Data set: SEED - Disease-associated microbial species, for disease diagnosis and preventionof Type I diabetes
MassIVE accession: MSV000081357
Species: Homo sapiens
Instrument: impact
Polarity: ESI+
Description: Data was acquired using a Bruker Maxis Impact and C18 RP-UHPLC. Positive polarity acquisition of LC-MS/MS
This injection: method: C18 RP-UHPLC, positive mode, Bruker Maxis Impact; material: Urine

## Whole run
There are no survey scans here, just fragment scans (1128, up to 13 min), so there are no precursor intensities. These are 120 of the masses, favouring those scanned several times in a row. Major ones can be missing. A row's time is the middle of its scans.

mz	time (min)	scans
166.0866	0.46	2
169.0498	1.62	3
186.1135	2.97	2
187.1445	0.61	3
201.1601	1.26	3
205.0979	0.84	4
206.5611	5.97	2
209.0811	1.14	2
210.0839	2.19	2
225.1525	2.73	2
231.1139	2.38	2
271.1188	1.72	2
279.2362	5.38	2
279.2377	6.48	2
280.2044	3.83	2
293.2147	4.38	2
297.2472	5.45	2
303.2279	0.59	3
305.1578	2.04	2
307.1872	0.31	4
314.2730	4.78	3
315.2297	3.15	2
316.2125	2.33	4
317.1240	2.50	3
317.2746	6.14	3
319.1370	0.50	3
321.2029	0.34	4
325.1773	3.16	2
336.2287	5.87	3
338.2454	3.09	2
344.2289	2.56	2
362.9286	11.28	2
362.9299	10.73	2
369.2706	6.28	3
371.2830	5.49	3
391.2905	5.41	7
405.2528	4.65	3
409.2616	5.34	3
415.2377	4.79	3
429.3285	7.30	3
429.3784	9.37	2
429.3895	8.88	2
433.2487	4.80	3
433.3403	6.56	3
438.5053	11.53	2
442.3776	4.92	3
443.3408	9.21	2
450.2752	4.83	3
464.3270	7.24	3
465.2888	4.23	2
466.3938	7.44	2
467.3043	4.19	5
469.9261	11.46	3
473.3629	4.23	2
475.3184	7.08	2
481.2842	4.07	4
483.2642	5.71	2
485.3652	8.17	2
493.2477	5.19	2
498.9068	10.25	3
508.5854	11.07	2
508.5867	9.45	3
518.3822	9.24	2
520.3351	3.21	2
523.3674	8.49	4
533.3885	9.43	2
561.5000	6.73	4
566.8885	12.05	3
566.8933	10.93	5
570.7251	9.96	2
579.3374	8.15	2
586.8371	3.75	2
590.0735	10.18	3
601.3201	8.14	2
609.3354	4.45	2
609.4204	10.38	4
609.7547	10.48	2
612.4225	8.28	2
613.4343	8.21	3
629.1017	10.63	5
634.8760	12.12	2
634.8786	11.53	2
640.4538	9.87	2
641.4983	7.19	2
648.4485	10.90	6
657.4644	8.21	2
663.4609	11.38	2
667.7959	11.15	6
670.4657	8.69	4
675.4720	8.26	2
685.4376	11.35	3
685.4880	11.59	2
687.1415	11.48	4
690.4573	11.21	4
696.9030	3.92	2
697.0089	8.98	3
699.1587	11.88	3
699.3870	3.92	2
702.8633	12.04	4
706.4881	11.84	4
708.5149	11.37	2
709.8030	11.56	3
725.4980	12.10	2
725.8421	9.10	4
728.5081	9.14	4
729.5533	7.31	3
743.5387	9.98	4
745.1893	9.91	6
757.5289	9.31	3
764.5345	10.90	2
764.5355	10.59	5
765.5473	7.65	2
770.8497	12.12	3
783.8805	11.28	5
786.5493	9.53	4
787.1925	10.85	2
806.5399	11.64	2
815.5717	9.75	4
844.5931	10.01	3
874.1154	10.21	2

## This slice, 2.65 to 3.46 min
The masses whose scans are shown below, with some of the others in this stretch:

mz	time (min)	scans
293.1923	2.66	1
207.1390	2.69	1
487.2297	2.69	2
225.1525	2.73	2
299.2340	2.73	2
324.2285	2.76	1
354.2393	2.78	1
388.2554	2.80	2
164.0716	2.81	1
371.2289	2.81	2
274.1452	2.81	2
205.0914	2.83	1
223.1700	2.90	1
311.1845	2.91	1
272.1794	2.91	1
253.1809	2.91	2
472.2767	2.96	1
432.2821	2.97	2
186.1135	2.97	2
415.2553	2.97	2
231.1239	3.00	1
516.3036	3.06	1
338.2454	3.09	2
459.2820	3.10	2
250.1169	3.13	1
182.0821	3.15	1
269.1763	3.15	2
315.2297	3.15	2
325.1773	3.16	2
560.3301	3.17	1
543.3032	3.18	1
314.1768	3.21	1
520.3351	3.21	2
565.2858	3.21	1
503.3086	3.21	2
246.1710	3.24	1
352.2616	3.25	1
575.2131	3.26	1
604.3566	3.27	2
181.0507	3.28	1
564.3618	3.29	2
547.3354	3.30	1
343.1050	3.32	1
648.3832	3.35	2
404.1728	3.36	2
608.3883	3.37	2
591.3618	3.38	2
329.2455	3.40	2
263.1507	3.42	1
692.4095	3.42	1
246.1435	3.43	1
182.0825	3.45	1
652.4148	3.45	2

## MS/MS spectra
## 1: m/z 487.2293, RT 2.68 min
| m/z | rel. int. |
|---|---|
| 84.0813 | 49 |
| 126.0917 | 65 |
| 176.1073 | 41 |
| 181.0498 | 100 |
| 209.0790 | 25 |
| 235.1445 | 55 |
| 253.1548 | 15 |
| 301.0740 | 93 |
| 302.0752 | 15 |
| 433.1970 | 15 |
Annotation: Losses from the precursor: 3 H2O to 433.1970. Fragments with one fitting formula: 84.0813 C5H10N+. Formula: undetermined. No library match.

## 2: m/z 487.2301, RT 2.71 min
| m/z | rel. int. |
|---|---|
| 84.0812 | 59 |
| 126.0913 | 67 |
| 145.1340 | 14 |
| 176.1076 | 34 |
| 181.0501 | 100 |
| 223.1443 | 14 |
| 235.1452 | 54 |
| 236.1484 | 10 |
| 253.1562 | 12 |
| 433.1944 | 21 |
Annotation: Candidate ion formulas, none certain: C22H35N2O10+, score 0.60. Top candidate: [M+H]+ of C22H34N2O10. Assuming C22H35N2O10+: peaks explained: 253.1562 C13H21N2O3+, 235.1452 C13H19N2O2+, 223.1443 C12H19N2O2+, 181.0501 C9H9O4+, 176.1076 C11H14NO+, 145.1340 C7H17N2O+, 126.0913 C7H12NO+, 84.0812 C5H10N+. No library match.

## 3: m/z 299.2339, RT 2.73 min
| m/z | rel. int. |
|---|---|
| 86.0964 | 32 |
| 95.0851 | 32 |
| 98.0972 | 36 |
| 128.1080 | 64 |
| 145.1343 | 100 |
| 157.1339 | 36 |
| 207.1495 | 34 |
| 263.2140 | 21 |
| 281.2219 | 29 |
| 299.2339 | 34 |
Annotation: Ion C16H31N2O3+, likely [M+H]+ of C16H30N2O3; structure open. (p = 0.90).
Assigned peaks:
299.2339: C16H31N2O3+ (precursor)
281.2219: C16H29N2O2+
263.2140: C16H27N2O+
157.1339: C8H17N2O+
145.1343: C7H17N2O+
128.1080: C7H14NO+
98.0972: C6H12N+
95.0851: C7H11+
86.0964: C5H12N+

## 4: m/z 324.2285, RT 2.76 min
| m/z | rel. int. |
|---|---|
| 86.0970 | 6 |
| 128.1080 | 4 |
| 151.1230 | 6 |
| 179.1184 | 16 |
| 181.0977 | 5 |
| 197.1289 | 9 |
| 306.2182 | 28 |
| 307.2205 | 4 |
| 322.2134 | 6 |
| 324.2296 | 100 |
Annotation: Ion C17H30N3O3+, likely [M+H]+ of C17H29N3O3; structure open. (p = 0.77).
Assigned peaks:
324.2296: C17H30N3O3+ (precursor)
306.2182: C17H28N3O2+
197.1289: C10H17N2O2+
181.0977: C9H13N2O2+
179.1184: C10H15N2O+
151.1230: C9H15N2+
128.1080: C7H14NO+
86.0970: C5H12N+

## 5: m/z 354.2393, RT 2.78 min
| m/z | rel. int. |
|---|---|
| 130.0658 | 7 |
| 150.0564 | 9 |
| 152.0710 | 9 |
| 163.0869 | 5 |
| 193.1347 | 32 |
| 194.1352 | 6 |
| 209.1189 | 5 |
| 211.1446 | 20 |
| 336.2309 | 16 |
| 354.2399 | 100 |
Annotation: Ion C18H32N3O4+, likely [M+H]+ of C18H31N3O4; structure open. (p = 0.78).
Assigned peaks:
354.2399: C18H32N3O4+ (precursor)
336.2309: C18H30N3O3+
211.1446: C11H19N2O2+
209.1189: C12H17O3+
193.1347: C11H17N2O+
163.0869: C9H11N2O+
152.0710: C8H10NO2+
150.0564: C8H8NO2+
130.0658: C9H8N+

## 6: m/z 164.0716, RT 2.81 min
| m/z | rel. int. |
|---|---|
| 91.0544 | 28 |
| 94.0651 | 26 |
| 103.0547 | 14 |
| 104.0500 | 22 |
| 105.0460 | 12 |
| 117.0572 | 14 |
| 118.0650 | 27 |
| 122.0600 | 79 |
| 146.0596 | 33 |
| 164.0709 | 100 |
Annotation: Ion C9H10NO2+, likely [M+H]+ of C9H9NO2; structure open. (p = 0.96).
Chance of each structure for C9H9NO2 [M+H]+:
O=C1CCc2cccc(O)c2N1: 0.25
5-hydroxy-3,4-dihydro-2(1h)-quinolinone, O=C1CCc2c(O)cccc2N1: 0.11
O=C1CCc2cc(O)ccc2N1: 0.06
other: 0.58
Assigned peaks:
164.0709: C9H10NO2+ (precursor)
146.0596: C9H8NO+
122.0600: C7H8NO+
118.0650: C8H8N+
117.0572: C8H7N+•
104.0500: C7H6N+
103.0547: C8H7+
94.0651: C6H8N+
91.0544: C7H7+

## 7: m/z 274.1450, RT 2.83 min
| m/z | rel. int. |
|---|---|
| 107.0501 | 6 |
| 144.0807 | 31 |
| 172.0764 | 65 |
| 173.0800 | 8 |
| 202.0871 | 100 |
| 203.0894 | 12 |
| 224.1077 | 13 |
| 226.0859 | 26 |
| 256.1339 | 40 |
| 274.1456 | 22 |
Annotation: Ion C16H20NO3+, likely [M+H]+ of C16H19NO3; structure open. (p = 0.92).
Chance of each structure:
COc1c(CC2OC2(C)C)c(=O)n(C)c2ccccc12 as [M+H]+: 0.14
Edulinine, COc1c(CC(O)C(C)(C)O)c(=O)n(C)c2ccccc12 as [M+H-H2O]+: 0.11
Orijanone, COc1c(CC(=O)C(C)C)c(=O)n(C)c2ccccc12 as [M+H]+: 0.11
COc1c2c(nc3c(C)cccc13)OC(C(C)(C)O)C2 as [M+H]+ (in silico): 0.06
other: 0.58
Assigned peaks:
274.1456: C16H20NO3+ (precursor)
256.1339: C16H18NO2+
226.0859: C14H12NO2+
224.1077: C15H14NO+
202.0871: C12H12NO2+
172.0764: C11H10NO+
144.0807: C10H10N+
107.0501: C7H7O+

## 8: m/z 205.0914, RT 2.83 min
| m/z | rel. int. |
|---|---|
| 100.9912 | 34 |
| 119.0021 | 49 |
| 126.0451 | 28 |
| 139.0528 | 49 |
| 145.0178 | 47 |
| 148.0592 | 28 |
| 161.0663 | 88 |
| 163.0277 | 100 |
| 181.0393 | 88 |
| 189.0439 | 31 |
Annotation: Formula: undetermined. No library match.

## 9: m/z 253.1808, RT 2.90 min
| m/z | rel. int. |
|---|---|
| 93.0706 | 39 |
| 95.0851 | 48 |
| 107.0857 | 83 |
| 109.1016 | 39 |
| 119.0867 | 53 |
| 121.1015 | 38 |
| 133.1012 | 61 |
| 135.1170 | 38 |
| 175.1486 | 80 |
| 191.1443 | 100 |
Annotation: Ion formula C15H25O3+; adduct and structure open. (p = 1.00).
Assigned peaks:
191.1443: C13H19O+
175.1486: C13H19+
135.1170: C10H15+
133.1012: C10H13+
121.1015: C9H13+
119.0867: C9H11+
109.1016: C8H13+
107.0857: C8H11+
95.0851: C7H11+
93.0706: C7H9+

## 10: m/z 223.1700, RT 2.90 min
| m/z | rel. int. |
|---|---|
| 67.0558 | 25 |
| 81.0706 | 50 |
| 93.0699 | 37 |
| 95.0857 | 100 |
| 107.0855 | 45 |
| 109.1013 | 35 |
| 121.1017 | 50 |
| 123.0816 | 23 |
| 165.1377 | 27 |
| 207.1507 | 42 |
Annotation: Candidate ion formulas, none certain: C14H23O2+, score 0.65. Assuming C14H23O2+: assigned ions: 123.0816 C8H11O+, 121.1017 C9H13+, 109.1013 C8H13+, 107.0855 C8H11+, 95.0857 C7H11+, 93.0699 C7H9+, 81.0706 C6H9+. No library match.

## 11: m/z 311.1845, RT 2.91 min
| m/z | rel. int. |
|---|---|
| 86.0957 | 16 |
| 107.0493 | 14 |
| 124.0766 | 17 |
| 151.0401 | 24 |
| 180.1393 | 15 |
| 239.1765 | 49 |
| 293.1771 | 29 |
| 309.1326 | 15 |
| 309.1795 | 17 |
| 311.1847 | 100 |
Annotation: Fragments with one fitting formula: 124.0766 C7H10NO+, 86.0957 C5H12N+. Formula: undetermined. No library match.

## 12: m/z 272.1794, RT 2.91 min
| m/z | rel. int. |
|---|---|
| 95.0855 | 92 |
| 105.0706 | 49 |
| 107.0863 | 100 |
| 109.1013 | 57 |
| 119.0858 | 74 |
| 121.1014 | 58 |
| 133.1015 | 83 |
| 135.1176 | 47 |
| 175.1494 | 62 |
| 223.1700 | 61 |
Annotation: Fragments with one fitting formula: 135.1176 C10H15+, 121.1014 C9H13+, 109.1013 C8H13+, 107.0863 C8H11+, 95.0855 C7H11+. Candidate ion formulas, none certain: C14H27NO2P+, score 0.20. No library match.

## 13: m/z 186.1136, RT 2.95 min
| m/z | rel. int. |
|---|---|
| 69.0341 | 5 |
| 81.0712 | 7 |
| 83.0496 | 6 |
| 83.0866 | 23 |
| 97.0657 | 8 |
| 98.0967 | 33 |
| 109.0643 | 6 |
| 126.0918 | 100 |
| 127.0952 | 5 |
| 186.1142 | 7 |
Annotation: Ion C9H16NO3+, likely [M+H]+ of C9H15NO3; structure open. (p = 0.97).
Assigned peaks:
186.1142: C9H16NO3+ (precursor)
126.0918: C7H12NO+
109.0643: C7H9O+
98.0967: C6H12N+
97.0657: C6H9O+
83.0866: C6H11+
83.0496: C5H7O+
81.0712: C6H9+
69.0341: C4H5O+

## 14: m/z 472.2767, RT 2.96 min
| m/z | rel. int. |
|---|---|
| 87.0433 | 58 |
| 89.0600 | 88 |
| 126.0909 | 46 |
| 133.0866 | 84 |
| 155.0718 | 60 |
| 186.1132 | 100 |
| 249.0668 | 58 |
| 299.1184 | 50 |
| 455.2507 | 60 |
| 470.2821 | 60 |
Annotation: Tentative composition C20H42NO11+. This scan alone may not settle the call.

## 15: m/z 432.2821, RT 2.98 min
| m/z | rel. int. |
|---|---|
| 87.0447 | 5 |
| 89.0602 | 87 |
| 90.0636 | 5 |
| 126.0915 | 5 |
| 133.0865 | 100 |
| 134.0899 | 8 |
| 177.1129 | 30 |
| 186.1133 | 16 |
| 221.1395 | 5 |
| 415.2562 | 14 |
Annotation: [M+NH4]+ of C18H38O10, probably Nonaethylene glycol, OCCOCCOCCOCCOCCOCCOCCOCCOCCO. (p = 0.87).
Chance of each structure for C18H38O10 [M+NH4]+:
Nonaethylene glycol, OCCOCCOCCOCCOCCOCCOCCOCCOCCO: 0.87
other: 0.13
Assigned peaks:
415.2562: C18H39O10+
221.1395: C10H21O5+ (piece *CCOCCOCCOCCOCCO)
186.1133: C9H16NO3+
177.1129: C8H17O4+ (piece *CCOCCOCCOCCO)
133.0865: C6H13O3+ (piece *CCOCCOCCO)
89.0602: C4H9O2+ (piece *CCOCCO)
87.0447: C4H7O2+

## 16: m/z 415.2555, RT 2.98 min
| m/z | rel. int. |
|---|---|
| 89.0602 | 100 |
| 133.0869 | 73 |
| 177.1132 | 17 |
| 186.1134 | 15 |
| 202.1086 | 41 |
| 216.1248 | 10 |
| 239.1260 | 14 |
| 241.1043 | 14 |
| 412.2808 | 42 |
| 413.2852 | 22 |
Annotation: Comes out with scan 15, and the two masses fit one molecule, C18H38O10, as [M+NH4]+ there and [M+H]+ here. [M+H]+ of C18H38O10, probably Nonaethylene glycol, OCCOCCOCCOCCOCCOCCOCCOCCOCCO. (p = 0.76). Class: Organooxygen compounds.
Chance of each structure for C18H38O10 [M+H]+:
Nonaethylene glycol, OCCOCCOCCOCCOCCOCCOCCOCCOCCO: 0.76
other: 0.24
Assigned peaks:
177.1132: C8H17O4+ (piece *CCOCCOCCOCCO)
133.0869: C6H13O3+ (piece *CCOCCOCCO)
89.0602: C4H9O2+ (piece *CCOCCO)

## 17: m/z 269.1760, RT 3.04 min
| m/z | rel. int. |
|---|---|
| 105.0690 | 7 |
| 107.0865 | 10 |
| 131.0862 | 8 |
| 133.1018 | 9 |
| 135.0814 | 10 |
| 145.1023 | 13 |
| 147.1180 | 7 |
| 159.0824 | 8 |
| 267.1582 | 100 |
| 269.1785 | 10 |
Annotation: Ion C15H25O4+, likely [M+H]+ of C15H24O4; structure open.

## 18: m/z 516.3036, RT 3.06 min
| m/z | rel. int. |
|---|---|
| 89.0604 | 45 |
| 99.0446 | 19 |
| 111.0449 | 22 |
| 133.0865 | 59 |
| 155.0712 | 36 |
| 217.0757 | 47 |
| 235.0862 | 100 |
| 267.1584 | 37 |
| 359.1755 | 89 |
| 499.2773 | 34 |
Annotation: Ion formula C22H46NO12+; adduct and structure open. (p = 0.95).
Assigned peaks:
499.2773: C22H43O12+
267.1584: C15H23O4+
235.0862: C12H13NO4+•
155.0712: C8H11O3+
133.0865: C6H13O3+
111.0449: C6H7O2+
99.0446: C5H7O2+
89.0604: C4H9O2+

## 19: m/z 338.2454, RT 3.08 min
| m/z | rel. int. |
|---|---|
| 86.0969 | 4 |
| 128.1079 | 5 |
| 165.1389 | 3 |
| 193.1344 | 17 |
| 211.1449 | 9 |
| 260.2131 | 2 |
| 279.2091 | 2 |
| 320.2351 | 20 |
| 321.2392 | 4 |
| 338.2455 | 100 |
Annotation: Tentative composition C18H32N3O3+. (p = 0.85).
Assigned peaks:
338.2455: C18H32N3O3+ (precursor)
320.2351: C18H30N3O2+
279.2091: C16H27N2O2+
260.2131: C16H26N3+
211.1449: C11H19N2O2+
193.1344: C11H17N2O+
165.1389: C10H17N2+
128.1079: C7H14NO+
86.0969: C5H12N+

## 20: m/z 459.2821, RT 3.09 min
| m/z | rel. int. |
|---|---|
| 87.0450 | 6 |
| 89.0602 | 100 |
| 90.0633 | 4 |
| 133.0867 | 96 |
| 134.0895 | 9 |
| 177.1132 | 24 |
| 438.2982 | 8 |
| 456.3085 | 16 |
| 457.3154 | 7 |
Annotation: [M+H]+ of C20H42O11, probably decaethylene glycol, OCCOCCOCCOCCOCCOCCOCCOCCOCCOCCO. (p = 0.87). Class: Organooxygen compounds.
Chance of each structure for C20H42O11 [M+H]+:
decaethylene glycol, OCCOCCOCCOCCOCCOCCOCCOCCOCCOCCO: 0.87
other: 0.13
Assigned peaks:
177.1132: C8H17O4+ (piece *CCOCCOCCOCCO)
133.0867: C6H13O3+ (piece *CCOCCOCCO)
89.0602: C4H9O2+ (piece *CCOCCO)
87.0450: C4H7O2+

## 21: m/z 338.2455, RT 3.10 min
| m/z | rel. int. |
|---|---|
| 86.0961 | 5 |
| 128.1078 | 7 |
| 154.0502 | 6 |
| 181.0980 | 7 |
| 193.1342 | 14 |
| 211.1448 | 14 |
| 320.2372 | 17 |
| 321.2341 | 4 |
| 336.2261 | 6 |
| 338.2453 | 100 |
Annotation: Tentative composition C18H32N3O3+. This scan alone may not settle the call.

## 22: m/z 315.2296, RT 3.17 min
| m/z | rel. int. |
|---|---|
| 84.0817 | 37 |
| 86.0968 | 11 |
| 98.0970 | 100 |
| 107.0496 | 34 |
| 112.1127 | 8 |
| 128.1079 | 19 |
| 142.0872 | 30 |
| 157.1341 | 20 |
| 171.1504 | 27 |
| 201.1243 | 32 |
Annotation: Ion formula C16H31N2O4+; adduct and structure open. (p = 0.95). Class: Carboxylic acids and derivatives.
Assigned peaks:
201.1243: C9H17N2O3+
171.1504: C9H19N2O+
157.1341: C8H17N2O+
142.0872: C7H12NO2+
128.1079: C7H14NO+
112.1127: C7H14N+
107.0496: C7H7O+
98.0970: C6H12N+
86.0968: C5H12N+
84.0817: C5H10N+

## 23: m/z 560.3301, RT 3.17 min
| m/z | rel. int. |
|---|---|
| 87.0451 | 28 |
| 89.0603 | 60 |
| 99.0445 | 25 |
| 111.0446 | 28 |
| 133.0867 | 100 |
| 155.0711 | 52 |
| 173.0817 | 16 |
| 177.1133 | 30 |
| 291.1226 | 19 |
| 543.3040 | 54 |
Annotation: Ion C24H50NO13+, likely [M+NH4]+ of C24H46O13; structure open. (p = 0.97).
Assigned peaks:
543.3040: C24H47O13+
291.1226: C16H19O5+
177.1133: C8H17O4+
173.0817: C8H13O4+
155.0711: C8H11O3+
133.0867: C6H13O3+
111.0446: C6H7O2+
99.0445: C5H7O2+
89.0603: C4H9O2+
87.0451: C4H7O2+

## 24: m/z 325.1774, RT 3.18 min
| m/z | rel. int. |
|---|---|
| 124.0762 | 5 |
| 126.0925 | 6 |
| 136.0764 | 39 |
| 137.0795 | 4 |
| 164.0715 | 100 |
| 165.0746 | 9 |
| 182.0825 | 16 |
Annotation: Tentative composition C16H25N2O5+. This spectrum alone may not be enough to confirm it. (p = 0.63).
Assigned peaks:
182.0825: C9H12NO3+
164.0715: C9H10NO2+
136.0764: C8H10NO+
126.0925: C7H12NO+
124.0762: C7H10NO+

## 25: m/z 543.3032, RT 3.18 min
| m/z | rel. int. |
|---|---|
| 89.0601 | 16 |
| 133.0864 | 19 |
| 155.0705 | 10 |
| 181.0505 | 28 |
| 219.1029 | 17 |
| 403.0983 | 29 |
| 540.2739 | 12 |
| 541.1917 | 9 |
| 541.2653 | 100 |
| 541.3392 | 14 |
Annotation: Comes out with scan 23, and together they fit one molecule, C24H46O13, as [M+NH4]+ there and [M+H]+ here. So this ion is probably C24H47O13+.

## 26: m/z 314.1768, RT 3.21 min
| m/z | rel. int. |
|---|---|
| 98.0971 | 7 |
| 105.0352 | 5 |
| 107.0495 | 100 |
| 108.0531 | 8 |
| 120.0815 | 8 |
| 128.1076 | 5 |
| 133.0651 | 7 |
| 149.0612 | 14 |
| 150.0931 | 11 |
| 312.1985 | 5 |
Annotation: Ion formula C19H24NO3+; adduct and structure open. (p = 0.99).
Assigned peaks:
149.0612: C9H9O2+
133.0651: C9H9O+
128.1076: C7H14NO+
120.0815: C8H10N+
107.0495: C7H7O+
98.0971: C6H12N+

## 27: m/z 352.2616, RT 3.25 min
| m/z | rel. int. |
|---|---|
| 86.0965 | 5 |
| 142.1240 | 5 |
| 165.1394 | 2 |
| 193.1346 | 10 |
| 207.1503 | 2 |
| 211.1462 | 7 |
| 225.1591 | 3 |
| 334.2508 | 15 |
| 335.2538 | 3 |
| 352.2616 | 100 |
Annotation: Tentative composition C19H34N3O3+. (p = 0.80).
Assigned peaks:
352.2616: C19H34N3O3+ (precursor)
334.2508: C19H32N3O2+
225.1591: C12H21N2O2+
211.1462: C11H19N2O2+
207.1503: C12H19N2O+
193.1346: C11H17N2O+
165.1394: C10H17N2+
142.1240: C8H16NO+
86.0965: C5H12N+

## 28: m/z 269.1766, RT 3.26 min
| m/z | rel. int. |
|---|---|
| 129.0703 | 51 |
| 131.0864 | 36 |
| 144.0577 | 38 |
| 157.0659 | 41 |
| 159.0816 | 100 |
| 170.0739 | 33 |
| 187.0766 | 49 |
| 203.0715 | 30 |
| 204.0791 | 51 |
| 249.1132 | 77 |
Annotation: Formula: undetermined. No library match.

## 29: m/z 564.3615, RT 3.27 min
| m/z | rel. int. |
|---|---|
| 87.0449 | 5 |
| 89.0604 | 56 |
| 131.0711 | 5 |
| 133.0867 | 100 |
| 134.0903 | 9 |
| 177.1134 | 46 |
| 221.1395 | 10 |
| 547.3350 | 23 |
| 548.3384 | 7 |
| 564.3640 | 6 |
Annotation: Level 2: dodecaethylene glycol | C24H50O13 | [M+NH4]+ | O(CCOCCOCCOCCOCCO)CCOCCOCCOCCOCCOCCOCCO. Belongs to Organooxygen compounds.
Assigned peaks:
564.3640: C24H54NO13+ (precursor)
547.3350: C24H51O13+
221.1395: C10H21O5+ (piece *CCOCCOCCOCCOCCO)
177.1134: C8H17O4+ (piece *CCOCCOCCOCCO)
133.0867: C6H13O3+ (piece *CCOCCOCCO)
131.0711: C6H11O3+
89.0604: C4H9O2+ (piece *CCOCCO)
87.0449: C4H7O2+

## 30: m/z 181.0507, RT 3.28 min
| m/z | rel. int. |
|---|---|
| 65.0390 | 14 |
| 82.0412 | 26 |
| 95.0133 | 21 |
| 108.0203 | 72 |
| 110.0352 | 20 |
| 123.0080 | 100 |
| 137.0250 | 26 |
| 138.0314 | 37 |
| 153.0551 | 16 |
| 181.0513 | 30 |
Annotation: Ion formula C9H9O4+; adduct and structure open. (p = 1.00). Class: Benzene and substituted derivatives. Possibly formed in the source.
Assigned peaks:
181.0513: C9H9O4+ (precursor)
153.0551: C8H9O3+
138.0314: C7H6O3+•
108.0203: C6H4O2+•
95.0133: C5H3O2+
65.0390: C5H5+

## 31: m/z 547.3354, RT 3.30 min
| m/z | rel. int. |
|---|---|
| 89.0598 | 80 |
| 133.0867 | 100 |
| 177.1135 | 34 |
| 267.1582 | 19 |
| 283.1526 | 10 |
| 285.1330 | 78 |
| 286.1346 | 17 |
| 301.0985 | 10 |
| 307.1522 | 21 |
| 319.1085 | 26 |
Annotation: Elutes with scan 29, and together they fit one molecule, C24H50O13, as [M+NH4]+ there and [M+H]+ here. [M+H]+ of C24H50O13, probably dodecaethylene glycol, OCCOCCOCCOCCOCCOCCOCCOCCOCCOCCOCCOCCO. (p = 0.81). Class: Organooxygen compounds.
Chance of each structure for C24H50O13 [M+H]+:
dodecaethylene glycol, OCCOCCOCCOCCOCCOCCOCCOCCOCCOCCOCCOCCO: 0.81
OCCOCCOCCOCCOCCOCCCCOCCOCCOCCOCCOCCOO: 0.08
other: 0.11
Assigned peaks:
285.1330: C14H21O6+
267.1582: C15H23O4+
177.1135: C8H17O4+ (piece *CCOCCOCCOCCO)
133.0867: C6H13O3+ (piece *CCOCCOCCO)
89.0598: C4H9O2+ (piece *CCOCCO)

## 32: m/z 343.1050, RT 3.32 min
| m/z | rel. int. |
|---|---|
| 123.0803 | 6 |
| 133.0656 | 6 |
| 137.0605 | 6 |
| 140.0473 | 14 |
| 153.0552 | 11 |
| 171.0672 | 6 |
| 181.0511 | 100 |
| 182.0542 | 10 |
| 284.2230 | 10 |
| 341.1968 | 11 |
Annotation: Ion formula C15H19O9+; adduct and structure open. (p = 0.98).
Assigned peaks:
181.0511: C9H9O4+
153.0552: C8H9O3+
140.0473: C7H8O3+•
137.0605: C8H9O2+
133.0656: C9H9O+
123.0803: C8H11O+

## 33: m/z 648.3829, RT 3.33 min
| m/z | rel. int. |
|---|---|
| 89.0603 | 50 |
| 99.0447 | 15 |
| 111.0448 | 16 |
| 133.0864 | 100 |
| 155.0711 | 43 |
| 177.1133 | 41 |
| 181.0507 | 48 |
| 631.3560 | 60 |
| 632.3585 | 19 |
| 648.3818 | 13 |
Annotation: Ion C28H58NO15+, likely [M+NH4]+ of C28H54O15; structure open. (p = 0.93).
Chance of each structure for C28H54O15 [M+NH4]+:
OCCOCCOCCOCCOCCOCCOC1COC2C(OCCOCCOCCOCCOCCO)COC12 (in silico): 0.08
O=C(O)CCCCC(=O)OCCOCCOCCOCCOCCOCCOCCOCCOCCOCCOCCO: 0.05
other: 0.87
Assigned peaks:
648.3818: C28H58NO15+ (precursor)
631.3560: C28H55O15+
181.0507: C9H9O4+
177.1133: C8H17O4+
155.0711: C8H11O3+
133.0864: C6H13O3+
111.0448: C6H7O2+
99.0447: C5H7O2+
89.0603: C4H9O2+

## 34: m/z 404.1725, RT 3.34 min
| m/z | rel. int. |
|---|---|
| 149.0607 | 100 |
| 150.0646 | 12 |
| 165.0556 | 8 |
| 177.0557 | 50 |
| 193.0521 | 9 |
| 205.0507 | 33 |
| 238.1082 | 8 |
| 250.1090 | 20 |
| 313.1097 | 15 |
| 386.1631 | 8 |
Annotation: Ion formula C21H26NO7+; adduct and structure open. (p = 0.99).
Assigned peaks:
386.1631: C21H24NO6+
313.1097: C18H17O5+
250.1090: C13H16NO4+
238.1082: C12H16NO4+
205.0507: C11H9O4+
177.0557: C10H9O3+
165.0556: C9H9O3+
149.0607: C9H9O2+

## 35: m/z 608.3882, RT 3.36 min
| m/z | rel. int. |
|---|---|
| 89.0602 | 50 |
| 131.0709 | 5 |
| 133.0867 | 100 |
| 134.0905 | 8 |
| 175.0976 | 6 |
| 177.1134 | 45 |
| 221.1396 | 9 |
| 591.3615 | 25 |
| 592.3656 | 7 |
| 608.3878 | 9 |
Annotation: C26H54O14, [M+NH4]+: HO-PEG13-OH or an isomer (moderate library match). C(COCCOCCOCCOCCOCCOCCOCCO)OCCOCCOCCOCCOCCO.
Assigned peaks:
608.3878: C26H58NO14+ (precursor)
221.1396: C10H21O5+
177.1134: C8H17O4+
133.0867: C6H13O3+
89.0602: C4H9O2+

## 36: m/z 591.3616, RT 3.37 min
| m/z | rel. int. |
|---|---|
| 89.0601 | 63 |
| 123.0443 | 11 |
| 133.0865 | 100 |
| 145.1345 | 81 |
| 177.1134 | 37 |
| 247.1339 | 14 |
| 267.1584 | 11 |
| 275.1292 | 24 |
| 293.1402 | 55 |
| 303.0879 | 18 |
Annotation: Elutes with scan 35, and the two masses fit one molecule, C26H54O14, as [M+NH4]+ there and [M+H]+ here. [M+H]+ of C26H54O14, probably HO-PEG13-OH, OCCOCCOCCOCCOCCOCCOCCOCCOCCOCCOCCOCCOCCO. (p = 0.84). Class: Organooxygen compounds.
Chance of each structure for C26H54O14 [M+H]+:
HO-PEG13-OH, OCCOCCOCCOCCOCCOCCOCCOCCOCCOCCOCCOCCOCCO: 0.84
other: 0.16
Assigned peaks:
293.1402: C16H21O5+
275.1292: C16H19O4+
267.1584: C15H23O4+
247.1339: C15H19O3+
177.1134: C8H17O4+ (piece *CCOCCOCCOCCO)
133.0865: C6H13O3+ (piece *CCOCCOCCO)
123.0443: C7H7O2+
89.0601: C4H9O2+ (piece *CCOCCO)

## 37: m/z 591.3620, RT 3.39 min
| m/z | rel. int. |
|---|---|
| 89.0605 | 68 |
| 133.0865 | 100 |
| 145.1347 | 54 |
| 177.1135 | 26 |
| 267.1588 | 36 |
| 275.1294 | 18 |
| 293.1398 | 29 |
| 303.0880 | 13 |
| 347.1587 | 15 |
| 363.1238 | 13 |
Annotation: Elutes with scan 35, and the two masses fit one molecule, C26H54O14, as [M+NH4]+ there and [M+H]+ here. [M+H]+ of C26H54O14, probably HO-PEG13-OH, OCCOCCOCCOCCOCCOCCOCCOCCOCCOCCOCCOCCOCCO. (p = 0.85). Class: Organooxygen compounds.
Chance of each structure for C26H54O14 [M+H]+:
HO-PEG13-OH, OCCOCCOCCOCCOCCOCCOCCOCCOCCOCCOCCOCCOCCO: 0.85
other: 0.15
Assigned peaks:
293.1398: C16H21O5+
275.1294: C16H19O4+
267.1588: C15H23O4+
177.1135: C8H17O4+ (piece *CCOCCOCCOCCO)
133.0865: C6H13O3+ (piece *CCOCCOCCO)
89.0605: C4H9O2+ (piece *CCOCCO)

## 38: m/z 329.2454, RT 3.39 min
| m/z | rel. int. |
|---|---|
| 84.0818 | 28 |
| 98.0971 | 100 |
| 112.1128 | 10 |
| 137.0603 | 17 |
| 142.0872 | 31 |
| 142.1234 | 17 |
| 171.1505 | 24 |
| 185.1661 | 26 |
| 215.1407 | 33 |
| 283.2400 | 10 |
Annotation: Tentative composition C17H33N2O4+. (p = 0.54).
Assigned peaks:
283.2400: C16H31N2O2+
215.1407: C10H19N2O3+
185.1661: C10H21N2O+
171.1505: C9H19N2O+
142.1234: C8H16NO+
142.0872: C7H12NO2+
137.0603: C8H9O2+
112.1128: C7H14N+
98.0971: C6H12N+
84.0818: C5H10N+

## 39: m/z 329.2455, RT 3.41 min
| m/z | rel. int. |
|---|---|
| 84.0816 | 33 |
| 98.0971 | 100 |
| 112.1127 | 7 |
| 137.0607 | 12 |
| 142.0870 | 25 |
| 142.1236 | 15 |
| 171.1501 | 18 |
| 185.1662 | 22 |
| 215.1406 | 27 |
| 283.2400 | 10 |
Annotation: Tentative composition C17H33N2O4+. (p = 0.54).
Assigned peaks:
283.2400: C16H31N2O2+
215.1406: C10H19N2O3+
185.1662: C10H21N2O+
171.1501: C9H19N2O+
142.1236: C8H16NO+
142.0870: C7H12NO2+
137.0607: C8H9O2+
112.1127: C7H14N+
98.0971: C6H12N+
84.0816: C5H10N+

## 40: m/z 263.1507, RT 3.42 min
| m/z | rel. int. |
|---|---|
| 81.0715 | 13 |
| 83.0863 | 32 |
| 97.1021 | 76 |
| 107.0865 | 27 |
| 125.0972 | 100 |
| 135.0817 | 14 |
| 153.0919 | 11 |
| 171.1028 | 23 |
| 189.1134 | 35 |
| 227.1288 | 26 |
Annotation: C12H22O6, [M+H]+: MG 9:1;O2 or an isomer (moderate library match). Only the carbons, unsaturation and extra oxygens of the chain are known.
Assigned peaks:
227.1288: C12H19O4+
189.1134: C9H17O4+
171.1028: C9H15O3+
153.0919: C9H13O2+
135.0817: C9H11O+
125.0972: C8H13O+
107.0865: C8H11+
97.1021: C7H13+
83.0863: C6H11+

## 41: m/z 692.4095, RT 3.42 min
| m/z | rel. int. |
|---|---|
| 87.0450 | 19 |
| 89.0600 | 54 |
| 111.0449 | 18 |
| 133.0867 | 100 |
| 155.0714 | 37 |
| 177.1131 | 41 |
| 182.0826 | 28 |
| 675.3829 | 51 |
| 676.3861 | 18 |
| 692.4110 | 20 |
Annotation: Ion formula C30H62NO16+; adduct and structure open. (p = 0.95).
Assigned peaks:
692.4110: C30H62NO16+ (precursor)
675.3829: C30H59O16+
182.0826: C9H12NO3+
177.1131: C8H17O4+
155.0714: C8H11O3+
133.0867: C6H13O3+
111.0449: C6H7O2+
89.0600: C4H9O2+
87.0450: C4H7O2+

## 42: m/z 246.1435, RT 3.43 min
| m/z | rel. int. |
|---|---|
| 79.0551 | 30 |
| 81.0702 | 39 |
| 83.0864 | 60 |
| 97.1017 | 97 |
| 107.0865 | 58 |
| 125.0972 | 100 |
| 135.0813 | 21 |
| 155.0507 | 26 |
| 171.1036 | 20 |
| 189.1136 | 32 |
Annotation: Fragments with one fitting formula: 81.0702 C6H9+. Formula: undetermined. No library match.

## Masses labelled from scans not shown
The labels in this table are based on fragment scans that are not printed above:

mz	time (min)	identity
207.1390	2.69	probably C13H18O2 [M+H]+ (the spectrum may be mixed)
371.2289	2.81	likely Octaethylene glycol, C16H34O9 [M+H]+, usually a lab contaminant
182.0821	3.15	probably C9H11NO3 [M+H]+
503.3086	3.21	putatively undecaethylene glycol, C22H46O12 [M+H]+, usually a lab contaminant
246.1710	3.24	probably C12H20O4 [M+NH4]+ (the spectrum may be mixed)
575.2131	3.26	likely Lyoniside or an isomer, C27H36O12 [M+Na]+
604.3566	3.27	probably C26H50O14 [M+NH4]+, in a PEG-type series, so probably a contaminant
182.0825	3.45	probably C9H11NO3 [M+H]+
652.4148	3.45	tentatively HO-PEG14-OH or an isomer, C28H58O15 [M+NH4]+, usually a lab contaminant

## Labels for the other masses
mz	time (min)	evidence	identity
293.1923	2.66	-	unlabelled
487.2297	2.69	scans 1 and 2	unlabelled
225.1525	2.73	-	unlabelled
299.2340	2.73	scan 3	probably C16H30N2O3 [M+H]+
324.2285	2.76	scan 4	probably C17H29N3O3 [M+H]+
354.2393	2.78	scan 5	probably C18H31N3O4 [M+H]+
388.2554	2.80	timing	probably [M+NH4]+ of the molecule that gives 371.2289 (likely Octaethylene glycol), usually a lab contaminant
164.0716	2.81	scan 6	probably C9H9NO2 [M+H]+
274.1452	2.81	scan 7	probably C16H19NO3 [M+H]+
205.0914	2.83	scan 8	unlabelled
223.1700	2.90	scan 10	unlabelled
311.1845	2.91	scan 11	unlabelled
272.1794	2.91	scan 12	unlabelled
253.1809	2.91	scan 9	C15H25O3+
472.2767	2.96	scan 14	tentatively C20H42NO11+, in a PEG-type series, so probably a contaminant
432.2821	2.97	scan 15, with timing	probably [M+NH4]+ of the molecule that gives 415.2553 (likely Nonaethylene glycol), usually a lab contaminant
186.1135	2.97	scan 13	probably C9H15NO3 [M+H]+
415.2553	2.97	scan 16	likely Nonaethylene glycol, C18H38O10 [M+H]+, usually a lab contaminant
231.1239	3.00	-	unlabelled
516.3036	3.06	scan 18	C22H46NO12+, in a PEG-type series, so probably a contaminant
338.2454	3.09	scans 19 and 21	tentatively C18H32N3O3+
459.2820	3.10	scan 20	likely decaethylene glycol, C20H42O11 [M+H]+, usually a lab contaminant
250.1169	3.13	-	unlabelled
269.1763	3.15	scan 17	probably C15H24O4 [M+H]+
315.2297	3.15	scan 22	C16H31N2O4+
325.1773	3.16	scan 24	tentatively C16H25N2O5+
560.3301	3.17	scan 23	probably C24H46O13 [M+NH4]+, in a PEG-type series, so probably a contaminant
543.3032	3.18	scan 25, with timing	probably [M+H]+ of the molecule that gives 560.3301 (C24H46O13), in a PEG-type series, so probably a contaminant
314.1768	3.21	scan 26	C19H24NO3+
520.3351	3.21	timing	probably [M+NH4]+ of the molecule that gives 503.3086 (putatively undecaethylene glycol), usually a lab contaminant
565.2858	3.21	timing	probably [M+Na]+ of the molecule that gives 560.3301 (C24H46O13), in a PEG-type series, so probably a contaminant
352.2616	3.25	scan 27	tentatively C19H34N3O3+
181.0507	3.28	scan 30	C9H9O4+
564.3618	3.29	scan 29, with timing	probably [M+NH4]+ of the molecule that gives 547.3354 (likely dodecaethylene glycol), usually a lab contaminant
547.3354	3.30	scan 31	likely dodecaethylene glycol, C24H50O13 [M+H]+, usually a lab contaminant
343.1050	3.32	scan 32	C15H19O9+
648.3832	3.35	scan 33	probably C28H54O15 [M+NH4]+, in a PEG-type series, so probably a contaminant
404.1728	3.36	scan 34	C21H26NO7+
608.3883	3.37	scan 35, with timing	probably [M+NH4]+ of the molecule that gives 591.3618 (likely HO-PEG13-OH), usually a lab contaminant
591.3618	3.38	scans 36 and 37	likely HO-PEG13-OH, C26H54O14 [M+H]+, usually a lab contaminant
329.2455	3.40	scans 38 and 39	tentatively C17H33N2O4+
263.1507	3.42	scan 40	tentatively MG 9:1;O2 or an isomer, C12H22O6 [M+H]+
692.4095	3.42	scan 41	C30H62NO16+, in a PEG-type series, so probably a contaminant
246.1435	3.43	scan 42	unlabelled

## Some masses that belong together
- At 2.81 min, 2 masses probably come from one molecule, likely Octaethylene glycol (C16H34O9), usually a lab contaminant: 371.2289 [M+H]+ and 388.2554 [M+NH4]+.
- At 2.97 min, 2 masses probably come from one molecule, likely Nonaethylene glycol (C18H38O10), usually a lab contaminant: 415.2553 [M+H]+ and 432.2821 [M+NH4]+.
- At 3.17 min, 3 masses probably come from one molecule, C24H46O13, in a PEG-type series, so probably a contaminant: 560.3301 [M+NH4]+, 543.3032 [M+H]+ and 565.2858 [M+Na]+.
- At 3.21 min, 2 masses probably come from one molecule, putatively undecaethylene glycol (C22H46O12), usually a lab contaminant: 503.3086 [M+H]+ and 520.3351 [M+NH4]+.
- At 3.30 min, 2 masses probably come from one molecule, likely dodecaethylene glycol (C24H50O13), usually a lab contaminant: 547.3354 [M+H]+ and 564.3618 [M+NH4]+.
- At 3.38 min, 2 masses probably come from one molecule, likely HO-PEG13-OH (C26H54O14), usually a lab contaminant: 591.3618 [M+H]+ and 608.3883 [M+NH4]+.